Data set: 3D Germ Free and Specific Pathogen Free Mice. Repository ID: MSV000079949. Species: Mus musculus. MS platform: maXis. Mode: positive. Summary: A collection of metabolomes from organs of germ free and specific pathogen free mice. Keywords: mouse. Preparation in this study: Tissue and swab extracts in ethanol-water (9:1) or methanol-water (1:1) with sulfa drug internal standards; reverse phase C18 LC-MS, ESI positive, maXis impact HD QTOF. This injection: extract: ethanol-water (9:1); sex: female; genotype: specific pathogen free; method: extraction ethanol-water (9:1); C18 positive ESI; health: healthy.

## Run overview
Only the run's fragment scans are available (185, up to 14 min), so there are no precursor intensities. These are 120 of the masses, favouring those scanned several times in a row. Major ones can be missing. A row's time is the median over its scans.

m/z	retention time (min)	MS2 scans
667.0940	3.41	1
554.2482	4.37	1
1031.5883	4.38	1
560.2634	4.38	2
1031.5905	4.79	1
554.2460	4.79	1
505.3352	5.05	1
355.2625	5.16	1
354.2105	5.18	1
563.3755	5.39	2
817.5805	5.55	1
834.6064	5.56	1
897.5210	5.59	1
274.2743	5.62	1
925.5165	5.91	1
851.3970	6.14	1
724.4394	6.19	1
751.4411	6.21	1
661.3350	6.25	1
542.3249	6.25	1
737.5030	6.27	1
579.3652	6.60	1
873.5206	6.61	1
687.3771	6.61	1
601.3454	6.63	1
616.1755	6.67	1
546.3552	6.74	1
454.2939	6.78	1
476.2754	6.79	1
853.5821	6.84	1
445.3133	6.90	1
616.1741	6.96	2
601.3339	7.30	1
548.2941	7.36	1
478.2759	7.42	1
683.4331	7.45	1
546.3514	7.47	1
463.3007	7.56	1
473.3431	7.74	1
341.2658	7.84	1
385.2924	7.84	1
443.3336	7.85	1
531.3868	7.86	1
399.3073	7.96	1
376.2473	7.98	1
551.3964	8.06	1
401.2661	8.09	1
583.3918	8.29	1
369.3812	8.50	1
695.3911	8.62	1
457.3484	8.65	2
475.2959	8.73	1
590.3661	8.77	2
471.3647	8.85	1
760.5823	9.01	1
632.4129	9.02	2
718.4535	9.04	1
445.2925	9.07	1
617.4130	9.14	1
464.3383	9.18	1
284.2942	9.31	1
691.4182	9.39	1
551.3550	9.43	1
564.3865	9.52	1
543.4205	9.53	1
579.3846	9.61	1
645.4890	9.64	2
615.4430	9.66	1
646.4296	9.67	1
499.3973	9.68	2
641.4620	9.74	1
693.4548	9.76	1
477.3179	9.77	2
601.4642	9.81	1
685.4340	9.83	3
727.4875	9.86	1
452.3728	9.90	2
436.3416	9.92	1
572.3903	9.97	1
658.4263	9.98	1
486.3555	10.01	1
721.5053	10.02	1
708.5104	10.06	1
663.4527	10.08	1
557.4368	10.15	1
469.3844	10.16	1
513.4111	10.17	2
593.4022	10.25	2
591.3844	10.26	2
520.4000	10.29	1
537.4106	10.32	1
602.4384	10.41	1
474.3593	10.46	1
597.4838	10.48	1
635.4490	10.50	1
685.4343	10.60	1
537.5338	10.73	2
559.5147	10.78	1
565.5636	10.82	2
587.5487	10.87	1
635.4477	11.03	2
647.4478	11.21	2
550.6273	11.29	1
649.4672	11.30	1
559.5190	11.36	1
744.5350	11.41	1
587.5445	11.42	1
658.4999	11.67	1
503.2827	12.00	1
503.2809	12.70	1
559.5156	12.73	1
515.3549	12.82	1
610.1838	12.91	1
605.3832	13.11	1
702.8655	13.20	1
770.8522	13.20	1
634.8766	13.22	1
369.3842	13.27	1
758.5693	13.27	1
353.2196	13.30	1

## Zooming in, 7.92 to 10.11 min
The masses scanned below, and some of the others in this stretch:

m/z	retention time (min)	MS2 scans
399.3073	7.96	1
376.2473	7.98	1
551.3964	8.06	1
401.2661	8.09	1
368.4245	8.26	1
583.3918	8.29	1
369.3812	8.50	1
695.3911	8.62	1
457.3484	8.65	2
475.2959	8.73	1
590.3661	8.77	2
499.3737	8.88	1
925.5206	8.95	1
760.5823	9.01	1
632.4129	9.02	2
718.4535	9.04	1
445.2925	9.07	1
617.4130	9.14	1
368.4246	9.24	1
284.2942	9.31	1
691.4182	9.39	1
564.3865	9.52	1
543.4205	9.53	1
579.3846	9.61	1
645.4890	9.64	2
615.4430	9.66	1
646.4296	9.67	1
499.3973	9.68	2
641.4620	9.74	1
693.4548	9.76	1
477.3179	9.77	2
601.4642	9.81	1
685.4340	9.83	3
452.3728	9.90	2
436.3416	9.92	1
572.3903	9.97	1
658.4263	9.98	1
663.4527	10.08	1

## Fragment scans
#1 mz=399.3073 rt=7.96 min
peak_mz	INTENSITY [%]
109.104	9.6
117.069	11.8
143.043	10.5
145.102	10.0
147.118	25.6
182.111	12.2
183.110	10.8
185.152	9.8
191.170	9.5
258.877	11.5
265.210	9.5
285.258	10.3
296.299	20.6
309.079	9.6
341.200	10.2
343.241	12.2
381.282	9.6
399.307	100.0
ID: Low-mass fragments fit 147.118 C11H15+, 145.102 C11H13+, 117.069 C9H9+.

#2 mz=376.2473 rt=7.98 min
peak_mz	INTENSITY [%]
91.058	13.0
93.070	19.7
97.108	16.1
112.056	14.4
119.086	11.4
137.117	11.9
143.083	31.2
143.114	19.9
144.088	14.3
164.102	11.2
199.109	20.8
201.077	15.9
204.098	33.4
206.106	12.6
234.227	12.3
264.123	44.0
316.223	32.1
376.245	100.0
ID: Low-mass fragments fit 119.086 C9H11+, 93.070 C7H9+.

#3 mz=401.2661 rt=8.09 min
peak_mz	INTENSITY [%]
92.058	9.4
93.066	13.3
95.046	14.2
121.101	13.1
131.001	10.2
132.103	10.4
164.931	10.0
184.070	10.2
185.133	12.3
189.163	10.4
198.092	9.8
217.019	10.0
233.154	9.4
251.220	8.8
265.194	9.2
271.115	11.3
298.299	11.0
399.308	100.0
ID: Tentative composition C23H38NaO4+. This ion alone may not settle the call. Some main peaks are unassigned, so the spectrum may be mixed.

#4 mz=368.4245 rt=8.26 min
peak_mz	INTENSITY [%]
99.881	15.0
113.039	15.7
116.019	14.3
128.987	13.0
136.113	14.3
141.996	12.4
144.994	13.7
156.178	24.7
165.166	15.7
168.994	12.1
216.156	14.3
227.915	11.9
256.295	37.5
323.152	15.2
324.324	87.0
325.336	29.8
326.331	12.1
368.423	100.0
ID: Likely formula C25H54N ([M]+, ion C25H54N+). Some main peaks are unassigned, so the spectrum may be mixed.

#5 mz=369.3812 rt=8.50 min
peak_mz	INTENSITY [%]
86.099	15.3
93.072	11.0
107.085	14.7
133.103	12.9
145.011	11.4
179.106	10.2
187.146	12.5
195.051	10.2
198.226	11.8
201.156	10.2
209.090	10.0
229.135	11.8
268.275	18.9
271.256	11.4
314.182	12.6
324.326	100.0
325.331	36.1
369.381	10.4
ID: Tentative composition C23H49N2O+. A better scan would help confirm this.

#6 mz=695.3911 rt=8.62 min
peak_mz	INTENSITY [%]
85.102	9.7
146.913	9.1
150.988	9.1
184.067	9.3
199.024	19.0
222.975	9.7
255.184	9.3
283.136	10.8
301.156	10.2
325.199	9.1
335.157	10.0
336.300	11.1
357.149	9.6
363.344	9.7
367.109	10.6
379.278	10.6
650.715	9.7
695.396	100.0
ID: Tentative composition C39H60KO8+. This ion alone may not settle the call.

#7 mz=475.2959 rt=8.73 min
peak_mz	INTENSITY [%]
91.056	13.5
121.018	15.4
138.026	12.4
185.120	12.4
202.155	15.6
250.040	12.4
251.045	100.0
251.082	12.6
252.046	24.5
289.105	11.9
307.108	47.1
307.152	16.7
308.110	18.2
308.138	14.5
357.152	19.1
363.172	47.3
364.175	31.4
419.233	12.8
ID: Tentative composition C28H44O4P+.

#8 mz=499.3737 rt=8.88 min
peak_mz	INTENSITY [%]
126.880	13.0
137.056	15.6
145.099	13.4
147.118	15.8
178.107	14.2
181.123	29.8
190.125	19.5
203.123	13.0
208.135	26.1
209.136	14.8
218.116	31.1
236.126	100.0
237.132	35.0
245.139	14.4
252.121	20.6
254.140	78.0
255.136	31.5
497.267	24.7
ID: Tentative composition C27H51N2O6+. This ion alone may not settle the call. Estimated probability 0.68.
Annotated peaks: 255.136 C17H19O2+; 254.140 C16H18N2O+•; 245.139 C12H21O5+; 181.123 C11H17O2+; 178.107 C7H16NO4+; 137.056 C3H9N2O4+

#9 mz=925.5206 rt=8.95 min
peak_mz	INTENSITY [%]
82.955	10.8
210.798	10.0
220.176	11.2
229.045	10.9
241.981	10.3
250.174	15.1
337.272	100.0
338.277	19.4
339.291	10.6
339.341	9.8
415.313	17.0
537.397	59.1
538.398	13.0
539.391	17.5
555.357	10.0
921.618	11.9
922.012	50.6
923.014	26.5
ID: [M+H]+ of C45H82O15P2; probably CCCCCC=CCC=CCCCCCCCC(=O)OCC(O)COP(=O)(O)OCC(O)COP(=O)(O)OCC(O)COC(=O)CCCCCCCC=CCC=CCCCCC or a near isomer. A better scan would help confirm this. Estimated probability 0.70.
Annotated peaks: 555.357 C27H57O7P2+; 539.391 C31H55O7+; 339.291 C21H39O3+; 337.272 C21H37O3+
Chance of each structure for C45H82O15P2 [M+H]+: CCCCCC=CCC=CCCCCCCCC(=O)OCC(O)COP(=O)(O)OCC(O)COP(=O)(O)OCC(O)COC(=O)CCCCCCCC=CCC=CCCCCC (0.31); DLCL 36:4, CCCCCC=CC=CCCCCCCCCC(=O)OCC(O)COP(=O)(O)OCC(O)COP(=O)(O)OCC(O)COC(=O)CCCCCCCCC=CC=CCCCCC (0.04); CCC=CCC=CCC=CCCCCCCCC(=O)OCC(O)COP(=O)(O)OCC(O)COP(=O)(O)OCC(O)COC(=O)CCCCCCCC=CCCCCCCCC (0.03); other (0.62)

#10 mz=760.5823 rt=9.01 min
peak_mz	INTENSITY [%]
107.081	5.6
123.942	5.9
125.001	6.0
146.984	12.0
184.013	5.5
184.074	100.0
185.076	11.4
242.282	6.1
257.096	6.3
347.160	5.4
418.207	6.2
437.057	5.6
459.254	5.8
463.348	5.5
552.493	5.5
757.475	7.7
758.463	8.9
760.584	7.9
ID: Lipid PC 34:1 (C42H82NO8P, [M+H]+); chains and positions are not fixed. Estimated probability 0.99.
Annotated peaks: 760.584 precursor; 347.160 C16H28O6P+; 184.074 C5H15NO4P+; 146.984 C4H4O4P+

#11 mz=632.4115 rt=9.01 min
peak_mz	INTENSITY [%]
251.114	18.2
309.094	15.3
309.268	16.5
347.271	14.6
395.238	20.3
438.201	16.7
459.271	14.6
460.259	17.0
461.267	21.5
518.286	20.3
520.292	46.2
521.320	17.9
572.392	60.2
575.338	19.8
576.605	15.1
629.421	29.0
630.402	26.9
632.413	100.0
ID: Neutral losses: C2H4O2 to 572.392.

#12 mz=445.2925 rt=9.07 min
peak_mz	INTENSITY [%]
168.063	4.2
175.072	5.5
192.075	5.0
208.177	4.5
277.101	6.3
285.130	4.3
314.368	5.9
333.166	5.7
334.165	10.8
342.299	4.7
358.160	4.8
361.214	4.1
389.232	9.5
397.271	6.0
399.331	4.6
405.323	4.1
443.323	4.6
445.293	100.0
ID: Tentative composition C25H42NaO5+. This ion alone may not settle the call.

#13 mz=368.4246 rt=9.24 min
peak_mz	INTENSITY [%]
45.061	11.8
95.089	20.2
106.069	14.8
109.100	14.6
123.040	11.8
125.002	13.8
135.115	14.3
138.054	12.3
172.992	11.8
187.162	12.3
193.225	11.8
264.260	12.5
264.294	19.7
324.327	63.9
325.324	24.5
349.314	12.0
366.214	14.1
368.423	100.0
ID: Tentative composition C25H54N+. Some main peaks are unassigned, so the spectrum may be mixed.

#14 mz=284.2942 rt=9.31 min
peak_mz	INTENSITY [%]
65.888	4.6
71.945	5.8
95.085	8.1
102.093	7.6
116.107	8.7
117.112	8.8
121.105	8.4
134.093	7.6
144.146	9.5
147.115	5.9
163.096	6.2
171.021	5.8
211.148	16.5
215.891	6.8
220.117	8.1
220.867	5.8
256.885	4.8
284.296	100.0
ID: The ion is C18H38NO+. A better scan would help confirm this.

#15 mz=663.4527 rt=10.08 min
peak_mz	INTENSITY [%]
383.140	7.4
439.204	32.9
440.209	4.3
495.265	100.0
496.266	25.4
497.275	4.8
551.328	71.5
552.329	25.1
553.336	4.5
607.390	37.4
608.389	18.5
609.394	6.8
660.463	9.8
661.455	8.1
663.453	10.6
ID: Tris(2,4-di-tert-butylphenyl)phosphate, C42H63O4P, [M+H]+, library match (level 2). SMILES CC(C)(C)c1ccc(OP(=O)(Oc2ccc(C(C)(C)C)cc2C(C)(C)C)Oc2ccc(C(C)(C)C)cc2C(C)(C)C)c(C(C)(C)C)c1. Belongs to Organic phosphoric acids and derivatives.
Annotated peaks: 663.453 precursor; 607.390 C38H56O4P+; 551.328 C34H48O4P+; 495.265 C30H40O4P+; 439.204 C26H32O4P+; 383.140 C22H24O4P+

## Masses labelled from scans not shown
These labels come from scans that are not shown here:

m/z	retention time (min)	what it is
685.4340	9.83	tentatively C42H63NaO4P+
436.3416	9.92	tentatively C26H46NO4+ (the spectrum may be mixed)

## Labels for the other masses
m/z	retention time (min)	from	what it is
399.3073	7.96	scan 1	unlabelled
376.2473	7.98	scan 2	unlabelled
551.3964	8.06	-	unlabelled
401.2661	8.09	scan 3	tentatively C23H38NaO4+ (the spectrum may be mixed)
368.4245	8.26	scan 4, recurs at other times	probably C25H54N [M]+ (the spectrum may be mixed) (perhaps background, or a peak's tail)
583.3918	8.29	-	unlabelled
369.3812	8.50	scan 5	tentatively C23H49N2O+
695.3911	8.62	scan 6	tentatively C39H60KO8+
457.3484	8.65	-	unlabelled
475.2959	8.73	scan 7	tentatively C28H44O4P+
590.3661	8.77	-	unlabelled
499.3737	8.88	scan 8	tentatively C27H51N2O6+
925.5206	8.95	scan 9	likely CCCCCC=CCC=CCCCCCCCC(=O)OCC(O)COP(=O)(O)OCC(O)COP(=O)(O)OCC(O)COC(=O)CCCCCCCC=CCC=CCCCCC or an isomer, C45H82O15P2 [M+H]+
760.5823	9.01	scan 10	PC 34:1, C42H82NO8P [M+H]+
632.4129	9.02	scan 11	unlabelled
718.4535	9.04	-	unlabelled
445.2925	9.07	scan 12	tentatively C25H42NaO5+
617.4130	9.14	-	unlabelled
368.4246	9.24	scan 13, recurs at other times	tentatively C25H54N+ (the spectrum may be mixed) (perhaps background, or a peak's tail)
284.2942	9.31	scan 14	probably C18H38NO+
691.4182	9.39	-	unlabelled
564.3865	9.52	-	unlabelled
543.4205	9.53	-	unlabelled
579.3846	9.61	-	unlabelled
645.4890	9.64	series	probably an ethoxylated polymer, one of a series with steps of C2H4O
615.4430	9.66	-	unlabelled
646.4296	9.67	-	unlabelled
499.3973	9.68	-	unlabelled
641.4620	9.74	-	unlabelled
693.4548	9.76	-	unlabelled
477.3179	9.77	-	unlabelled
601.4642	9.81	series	probably an ethoxylated polymer, one of a series with steps of C2H4O
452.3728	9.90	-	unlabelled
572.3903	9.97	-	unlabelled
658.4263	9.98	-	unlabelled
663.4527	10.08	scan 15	putatively Tris(2,4-di-tert-butylphenyl)phosphate, C42H63O4P [M+H]+, usually a lab contaminant